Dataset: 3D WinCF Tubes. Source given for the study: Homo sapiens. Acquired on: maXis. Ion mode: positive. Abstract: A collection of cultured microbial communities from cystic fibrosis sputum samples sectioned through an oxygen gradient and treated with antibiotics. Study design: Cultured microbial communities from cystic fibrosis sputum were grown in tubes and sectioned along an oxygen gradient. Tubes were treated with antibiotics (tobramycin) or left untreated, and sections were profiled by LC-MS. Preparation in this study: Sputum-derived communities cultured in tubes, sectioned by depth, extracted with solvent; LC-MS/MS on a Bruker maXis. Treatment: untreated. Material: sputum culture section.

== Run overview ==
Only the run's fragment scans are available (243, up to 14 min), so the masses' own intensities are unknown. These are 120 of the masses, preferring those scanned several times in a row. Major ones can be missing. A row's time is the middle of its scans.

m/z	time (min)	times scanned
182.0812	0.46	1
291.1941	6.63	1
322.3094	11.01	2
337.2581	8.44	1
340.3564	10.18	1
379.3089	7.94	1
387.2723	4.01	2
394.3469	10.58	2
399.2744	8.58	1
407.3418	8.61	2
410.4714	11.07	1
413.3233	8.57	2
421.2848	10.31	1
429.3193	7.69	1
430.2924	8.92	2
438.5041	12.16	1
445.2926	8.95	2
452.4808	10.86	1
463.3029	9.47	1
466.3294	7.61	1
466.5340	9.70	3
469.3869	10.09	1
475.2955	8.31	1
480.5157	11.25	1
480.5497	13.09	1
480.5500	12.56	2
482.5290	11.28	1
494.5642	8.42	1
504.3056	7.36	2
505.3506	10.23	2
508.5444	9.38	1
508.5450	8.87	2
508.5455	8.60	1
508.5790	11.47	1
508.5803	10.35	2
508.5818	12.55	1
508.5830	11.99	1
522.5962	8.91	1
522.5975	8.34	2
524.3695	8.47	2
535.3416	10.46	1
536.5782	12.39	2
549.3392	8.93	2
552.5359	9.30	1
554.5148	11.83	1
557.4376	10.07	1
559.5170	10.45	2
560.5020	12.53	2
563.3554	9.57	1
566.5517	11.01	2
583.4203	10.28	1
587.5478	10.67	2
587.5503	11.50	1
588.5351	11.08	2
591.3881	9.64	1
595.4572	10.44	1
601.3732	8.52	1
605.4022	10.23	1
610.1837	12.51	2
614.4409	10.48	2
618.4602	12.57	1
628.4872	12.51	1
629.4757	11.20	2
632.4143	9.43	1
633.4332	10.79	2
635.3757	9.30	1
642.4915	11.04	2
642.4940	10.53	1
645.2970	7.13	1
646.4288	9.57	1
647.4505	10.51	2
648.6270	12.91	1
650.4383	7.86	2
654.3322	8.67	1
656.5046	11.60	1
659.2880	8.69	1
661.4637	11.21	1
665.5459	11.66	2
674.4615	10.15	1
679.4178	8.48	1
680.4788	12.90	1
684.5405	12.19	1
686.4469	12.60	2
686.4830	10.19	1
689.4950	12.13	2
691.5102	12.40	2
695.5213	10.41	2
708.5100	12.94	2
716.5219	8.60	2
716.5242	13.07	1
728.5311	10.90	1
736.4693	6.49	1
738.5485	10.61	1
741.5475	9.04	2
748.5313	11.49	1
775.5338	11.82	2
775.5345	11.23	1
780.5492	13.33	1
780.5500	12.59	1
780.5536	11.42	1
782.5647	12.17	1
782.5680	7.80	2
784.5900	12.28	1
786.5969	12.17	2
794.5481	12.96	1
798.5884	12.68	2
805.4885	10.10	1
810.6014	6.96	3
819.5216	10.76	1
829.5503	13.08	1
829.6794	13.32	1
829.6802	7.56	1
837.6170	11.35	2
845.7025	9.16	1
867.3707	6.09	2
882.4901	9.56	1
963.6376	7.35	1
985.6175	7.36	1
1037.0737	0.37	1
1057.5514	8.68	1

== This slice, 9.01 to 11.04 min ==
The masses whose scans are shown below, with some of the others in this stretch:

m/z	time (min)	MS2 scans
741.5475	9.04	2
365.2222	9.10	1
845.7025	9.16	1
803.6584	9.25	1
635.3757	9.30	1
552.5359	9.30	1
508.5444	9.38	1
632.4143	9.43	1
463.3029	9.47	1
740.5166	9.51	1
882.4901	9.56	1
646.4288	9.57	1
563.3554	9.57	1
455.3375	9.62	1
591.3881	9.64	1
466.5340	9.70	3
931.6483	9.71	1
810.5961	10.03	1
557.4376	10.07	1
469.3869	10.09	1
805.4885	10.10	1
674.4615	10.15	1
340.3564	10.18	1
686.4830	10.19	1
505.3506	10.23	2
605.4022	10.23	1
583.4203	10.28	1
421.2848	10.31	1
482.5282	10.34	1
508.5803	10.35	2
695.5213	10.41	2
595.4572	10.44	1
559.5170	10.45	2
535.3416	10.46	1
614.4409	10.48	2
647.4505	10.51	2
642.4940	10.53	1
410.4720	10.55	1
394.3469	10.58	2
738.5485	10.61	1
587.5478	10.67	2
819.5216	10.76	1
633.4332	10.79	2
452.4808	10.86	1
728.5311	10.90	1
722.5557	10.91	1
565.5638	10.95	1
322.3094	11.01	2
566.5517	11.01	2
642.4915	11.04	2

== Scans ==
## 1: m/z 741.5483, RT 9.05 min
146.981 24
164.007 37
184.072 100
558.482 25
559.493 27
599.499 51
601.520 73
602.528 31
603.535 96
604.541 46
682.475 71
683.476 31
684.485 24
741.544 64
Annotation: Best ion formula, uncertain: C39H79N2NaO7P+. A better scan would help confirm this.
Peak formulas, by exact mass: 741.544: C39H79N2NaO7P+ (precursor); 682.475: C36H70NNaO7P+ loss of C3H9N; 602.528: C35H73NO4P+ loss of C4H6NNaO3; 164.007: C2H8NNaO4P+; 146.981: C2H5NaO4P+

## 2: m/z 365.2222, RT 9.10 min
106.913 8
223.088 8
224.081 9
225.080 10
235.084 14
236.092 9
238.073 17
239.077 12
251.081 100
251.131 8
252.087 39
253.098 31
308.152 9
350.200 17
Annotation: C23H29N2O2+; most likely C23H28N2O2 as [M+H]+. No structure assigned.
Chance of each structure for C23H28N2O2 [M+H]+: 0.08 CCCCCNc1ccc(NCCCC)c2c1C(=O)c1ccccc1C2=O (in silico); 0.07 1-(butylamino)-4-(3-methylbutylamino)anthracene-9,10-dione, CCCCNc1ccc(NCCC(C)C)c2c1C(=O)c1ccccc1C2=O; 0.04 1-(methylamino)-4-(octylamino)anthracene-9,10-dione, CCCCCCCCNc1ccc(NC)c2c1C(=O)c1ccccc1C2=O; 0.03 CCCCNc1ccc(N(C)CCCC)c2c1C(=O)c1ccccc1C2=O (in silico); 0.78 not listed
Peak formulas, by exact mass: 253.098: C15H13N2O2+ loss of C8H16; 251.081: C15H11N2O2+ loss of C8H18; 235.084: C15H11N2O+ loss of C8H18O; 223.088: C14H11N2O+ loss of C9H18O

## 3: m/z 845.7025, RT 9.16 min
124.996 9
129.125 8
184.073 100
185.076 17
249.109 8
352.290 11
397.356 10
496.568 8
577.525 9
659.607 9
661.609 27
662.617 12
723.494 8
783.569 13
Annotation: Best ion formula, uncertain: C48H98N2O7P+. A better scan would help confirm this.
Peak formulas, by exact mass: 659.607: C40H84O4P+ loss of C8H14N2O3

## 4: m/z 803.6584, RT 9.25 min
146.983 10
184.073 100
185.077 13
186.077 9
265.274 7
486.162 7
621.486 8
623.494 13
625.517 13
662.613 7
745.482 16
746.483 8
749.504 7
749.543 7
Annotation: Best ion formula, uncertain: C45H92N2O7P+.
Peak formulas, by exact mass: 623.494: C34H72O7P+ loss of C11H20N2; 621.486: C34H70O7P+ loss of C11H22N2; 146.983: C4H4O4P+

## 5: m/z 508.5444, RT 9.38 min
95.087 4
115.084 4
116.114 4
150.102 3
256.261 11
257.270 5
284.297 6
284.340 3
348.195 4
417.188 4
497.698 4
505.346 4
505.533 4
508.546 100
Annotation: Best ion formula, uncertain: C34H70NO+.

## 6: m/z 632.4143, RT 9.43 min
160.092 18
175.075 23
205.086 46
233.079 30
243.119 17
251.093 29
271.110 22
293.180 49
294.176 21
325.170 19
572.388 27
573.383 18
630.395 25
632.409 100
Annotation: No confident formula. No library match.

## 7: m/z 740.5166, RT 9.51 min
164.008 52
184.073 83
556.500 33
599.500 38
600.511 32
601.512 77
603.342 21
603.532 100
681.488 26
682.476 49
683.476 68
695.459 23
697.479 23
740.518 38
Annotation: Best ion formula, uncertain: C41H75NO8P+. A better scan would help confirm this.
Peak formulas, by exact mass: 740.518: C41H75NO8P+ (precursor); 697.479: C39H70O8P+ loss of C2H5N; 695.459: C39H68O8P+ loss of C2H7N; 682.476: C38H69NO7P+ loss of C3H6O; 681.488: C39H70O7P+ loss of C2H5NO; 603.532: C39H71O4+ loss of C2H4NO4P; 600.511: C35H71NO4P+ loss of C6H4O4; 599.500: C39H67O4+ loss of C2H8NO4P

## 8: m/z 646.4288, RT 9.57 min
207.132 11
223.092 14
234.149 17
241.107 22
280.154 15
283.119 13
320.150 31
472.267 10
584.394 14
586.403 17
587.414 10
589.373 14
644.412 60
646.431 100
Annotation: Losses from the precursor: C2H4O2 to 586.403. No confident formula. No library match.

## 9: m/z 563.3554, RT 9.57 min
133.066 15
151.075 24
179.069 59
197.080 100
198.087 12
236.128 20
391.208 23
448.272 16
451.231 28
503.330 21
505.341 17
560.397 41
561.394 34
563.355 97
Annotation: Best ion formula, uncertain: C30H52NaO8+. A better scan would help confirm this.
Peak formulas, by exact mass: 563.355: C30H52NaO8+ (precursor); 503.330: C28H48NaO6+ loss of C2H4O2; 451.231: C22H36NaO8+ loss of C8H16; 391.208: C20H32NaO6+ loss of C10H20O2; 197.080: C10H13O4+; 179.069: C10H11O3+; 151.075: C9H11O2+

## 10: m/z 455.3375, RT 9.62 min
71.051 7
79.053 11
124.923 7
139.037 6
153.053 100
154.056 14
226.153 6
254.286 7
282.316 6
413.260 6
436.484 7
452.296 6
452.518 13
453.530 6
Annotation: Best ion formula, uncertain: C26H47O6+. This ion alone may not settle the call.
Peak formulas, by exact mass: 153.053: C8H9O3+; 139.037: C7H7O3+; 79.053: C6H7+

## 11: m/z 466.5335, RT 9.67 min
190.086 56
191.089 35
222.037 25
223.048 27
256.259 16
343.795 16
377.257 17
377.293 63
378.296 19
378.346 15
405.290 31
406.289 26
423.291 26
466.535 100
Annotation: Best ion formula, uncertain: C32H68N+. A better scan would help confirm this. Some main peaks are unassigned, so the spectrum may be mixed.

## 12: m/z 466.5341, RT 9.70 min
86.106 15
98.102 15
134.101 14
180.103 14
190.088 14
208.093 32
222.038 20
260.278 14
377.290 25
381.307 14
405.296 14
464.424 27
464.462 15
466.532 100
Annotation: Best ion formula, uncertain: C32H68N+. A better scan would help confirm this. Some main peaks are unassigned, so the spectrum may be mixed.

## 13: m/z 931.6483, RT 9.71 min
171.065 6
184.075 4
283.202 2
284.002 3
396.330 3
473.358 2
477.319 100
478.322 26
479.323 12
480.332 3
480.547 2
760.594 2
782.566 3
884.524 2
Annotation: Best ion formula, uncertain: C52H92NaO12+.
Peak formulas, by exact mass: 171.065: C8H11O4+

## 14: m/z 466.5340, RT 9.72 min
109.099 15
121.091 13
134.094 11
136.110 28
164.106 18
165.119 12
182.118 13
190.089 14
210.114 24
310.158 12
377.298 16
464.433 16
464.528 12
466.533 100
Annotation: Best ion formula, uncertain: C32H68N+. Some main peaks are unassigned, so the spectrum may be mixed.

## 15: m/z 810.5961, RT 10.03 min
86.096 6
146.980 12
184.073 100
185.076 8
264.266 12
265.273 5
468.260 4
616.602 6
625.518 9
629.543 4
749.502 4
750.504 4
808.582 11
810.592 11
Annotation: C46H85NO8P+; most likely C46H84NO8P as [M+H]+. No structure assigned. Likely class: Glycerophospholipids.
Peak formulas, by exact mass: 810.592: C46H85NO8P+ (precursor); 616.602: C41H78NO2+ loss of C5H7O6P; 264.266: C18H34N+; 86.096: C5H12N+

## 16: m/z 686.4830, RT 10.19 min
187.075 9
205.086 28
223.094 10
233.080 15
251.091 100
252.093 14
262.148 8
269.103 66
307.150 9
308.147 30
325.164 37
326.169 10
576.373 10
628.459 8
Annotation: Best ion formula, uncertain: C37H68NO10+. This ion alone may not settle the call.
Peak formulas, by exact mass: 576.373: C29H54NO10+ loss of C8H14; 325.164: C17H25O6+; 308.147: C16H22NO5+; 269.103: C13H17O6+; 251.091: C13H15O5+; 233.080: C13H13O4+; 223.094: C12H15O4+; 205.086: C12H13O3+; 187.075: C12H11O2+

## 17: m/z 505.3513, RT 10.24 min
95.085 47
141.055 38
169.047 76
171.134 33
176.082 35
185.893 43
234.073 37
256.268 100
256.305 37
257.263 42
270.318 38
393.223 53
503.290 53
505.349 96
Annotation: Best ion formula, uncertain: C30H49O6+. Some main peaks are unassigned, so the spectrum may be mixed.

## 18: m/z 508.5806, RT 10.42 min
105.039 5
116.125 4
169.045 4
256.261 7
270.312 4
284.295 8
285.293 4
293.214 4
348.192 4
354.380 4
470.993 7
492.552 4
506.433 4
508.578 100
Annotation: Best ion formula, uncertain: C35H74N+. A better scan would help confirm this.

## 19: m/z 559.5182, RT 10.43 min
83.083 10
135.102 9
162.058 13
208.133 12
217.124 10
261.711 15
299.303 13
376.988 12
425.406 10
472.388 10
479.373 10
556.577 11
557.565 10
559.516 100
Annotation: Best ion formula, uncertain: C34H68N2NaO2+. This ion alone may not settle the call.

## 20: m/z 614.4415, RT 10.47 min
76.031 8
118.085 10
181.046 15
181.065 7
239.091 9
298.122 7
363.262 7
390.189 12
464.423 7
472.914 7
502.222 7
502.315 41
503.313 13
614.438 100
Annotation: Fragments with one fitting formula: 118.085 C5H12NO2+. No confident formula. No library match.

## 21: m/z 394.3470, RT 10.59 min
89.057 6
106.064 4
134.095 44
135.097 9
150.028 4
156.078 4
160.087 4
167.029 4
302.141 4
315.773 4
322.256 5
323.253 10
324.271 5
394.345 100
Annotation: C28H44N+; most likely C28H43N as [M+H]+. No structure assigned. Likely class: Benzene and substituted derivatives.
Peak formulas, by exact mass: 394.345: C28H44N+ (precursor); 134.095: C9H12N+; 106.064: C7H8N+

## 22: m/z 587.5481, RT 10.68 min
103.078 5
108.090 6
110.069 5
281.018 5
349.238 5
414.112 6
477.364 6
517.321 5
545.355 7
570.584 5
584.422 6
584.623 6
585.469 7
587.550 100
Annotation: Best ion formula, uncertain: C36H72N2NaO2+. This ion alone may not settle the call.

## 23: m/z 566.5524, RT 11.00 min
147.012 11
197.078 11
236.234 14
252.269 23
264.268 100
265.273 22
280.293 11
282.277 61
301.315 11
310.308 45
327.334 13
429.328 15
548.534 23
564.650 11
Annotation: Cer 18:1;O2/18:0, C36H71NO3, [M+H]+; ceramide by its class-specific fragments.
Peak formulas, by exact mass: 548.534: C36H70NO2+ loss of H2O; 310.308: C20H40NO+; 282.277: C18H36NO+; 264.268: C18H34N+; 252.269: C17H34N+

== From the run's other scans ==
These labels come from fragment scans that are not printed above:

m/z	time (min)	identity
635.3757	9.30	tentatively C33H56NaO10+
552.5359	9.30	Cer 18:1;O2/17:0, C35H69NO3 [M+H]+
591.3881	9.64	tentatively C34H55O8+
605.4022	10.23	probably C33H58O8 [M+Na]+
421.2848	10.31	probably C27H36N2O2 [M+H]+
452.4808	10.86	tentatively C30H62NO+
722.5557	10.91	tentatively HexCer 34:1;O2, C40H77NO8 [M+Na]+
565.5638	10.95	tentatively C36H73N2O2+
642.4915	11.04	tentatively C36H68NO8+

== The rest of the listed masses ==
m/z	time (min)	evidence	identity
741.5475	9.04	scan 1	tentatively C39H79N2NaO7P+
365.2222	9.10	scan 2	probably C23H28N2O2 [M+H]+
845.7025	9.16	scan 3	tentatively C48H98N2O7P+
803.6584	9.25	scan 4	tentatively C45H92N2O7P+
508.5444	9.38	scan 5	tentatively C34H70NO+
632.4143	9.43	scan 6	unknown
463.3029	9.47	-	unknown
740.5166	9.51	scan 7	tentatively C41H75NO8P+
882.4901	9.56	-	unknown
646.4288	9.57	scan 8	unknown
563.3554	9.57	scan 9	tentatively C30H52NaO8+
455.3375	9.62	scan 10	tentatively C26H47O6+
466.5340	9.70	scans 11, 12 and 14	tentatively C32H68N+ (the spectrum may be mixed)
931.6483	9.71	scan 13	tentatively C52H92NaO12+
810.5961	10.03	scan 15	probably C46H84NO8P [M+H]+
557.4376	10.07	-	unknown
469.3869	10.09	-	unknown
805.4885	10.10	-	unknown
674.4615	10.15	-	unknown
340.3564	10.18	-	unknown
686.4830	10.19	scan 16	tentatively C37H68NO10+
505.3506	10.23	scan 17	tentatively C30H49O6+ (the spectrum may be mixed)
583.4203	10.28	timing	probably [M+H]+ of the molecule that gives 605.4022 (C33H58O8)
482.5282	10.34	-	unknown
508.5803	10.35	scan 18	tentatively C35H74N+
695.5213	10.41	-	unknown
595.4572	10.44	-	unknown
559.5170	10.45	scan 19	tentatively C34H68N2NaO2+
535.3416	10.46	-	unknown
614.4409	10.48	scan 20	unknown
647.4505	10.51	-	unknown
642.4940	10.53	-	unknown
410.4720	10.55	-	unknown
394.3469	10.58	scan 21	probably C28H43N [M+H]+
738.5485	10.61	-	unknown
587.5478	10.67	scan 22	tentatively C36H72N2NaO2+
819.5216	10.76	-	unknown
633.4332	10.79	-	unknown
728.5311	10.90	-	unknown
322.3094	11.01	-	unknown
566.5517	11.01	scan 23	Cer 18:1;O2/18:0, C36H71NO3 [M+H]+

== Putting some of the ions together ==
- At 10.23 min, 2 masses probably come from one molecule, C33H58O8: 605.4022 [M+Na]+ and 583.4203 [M+H]+.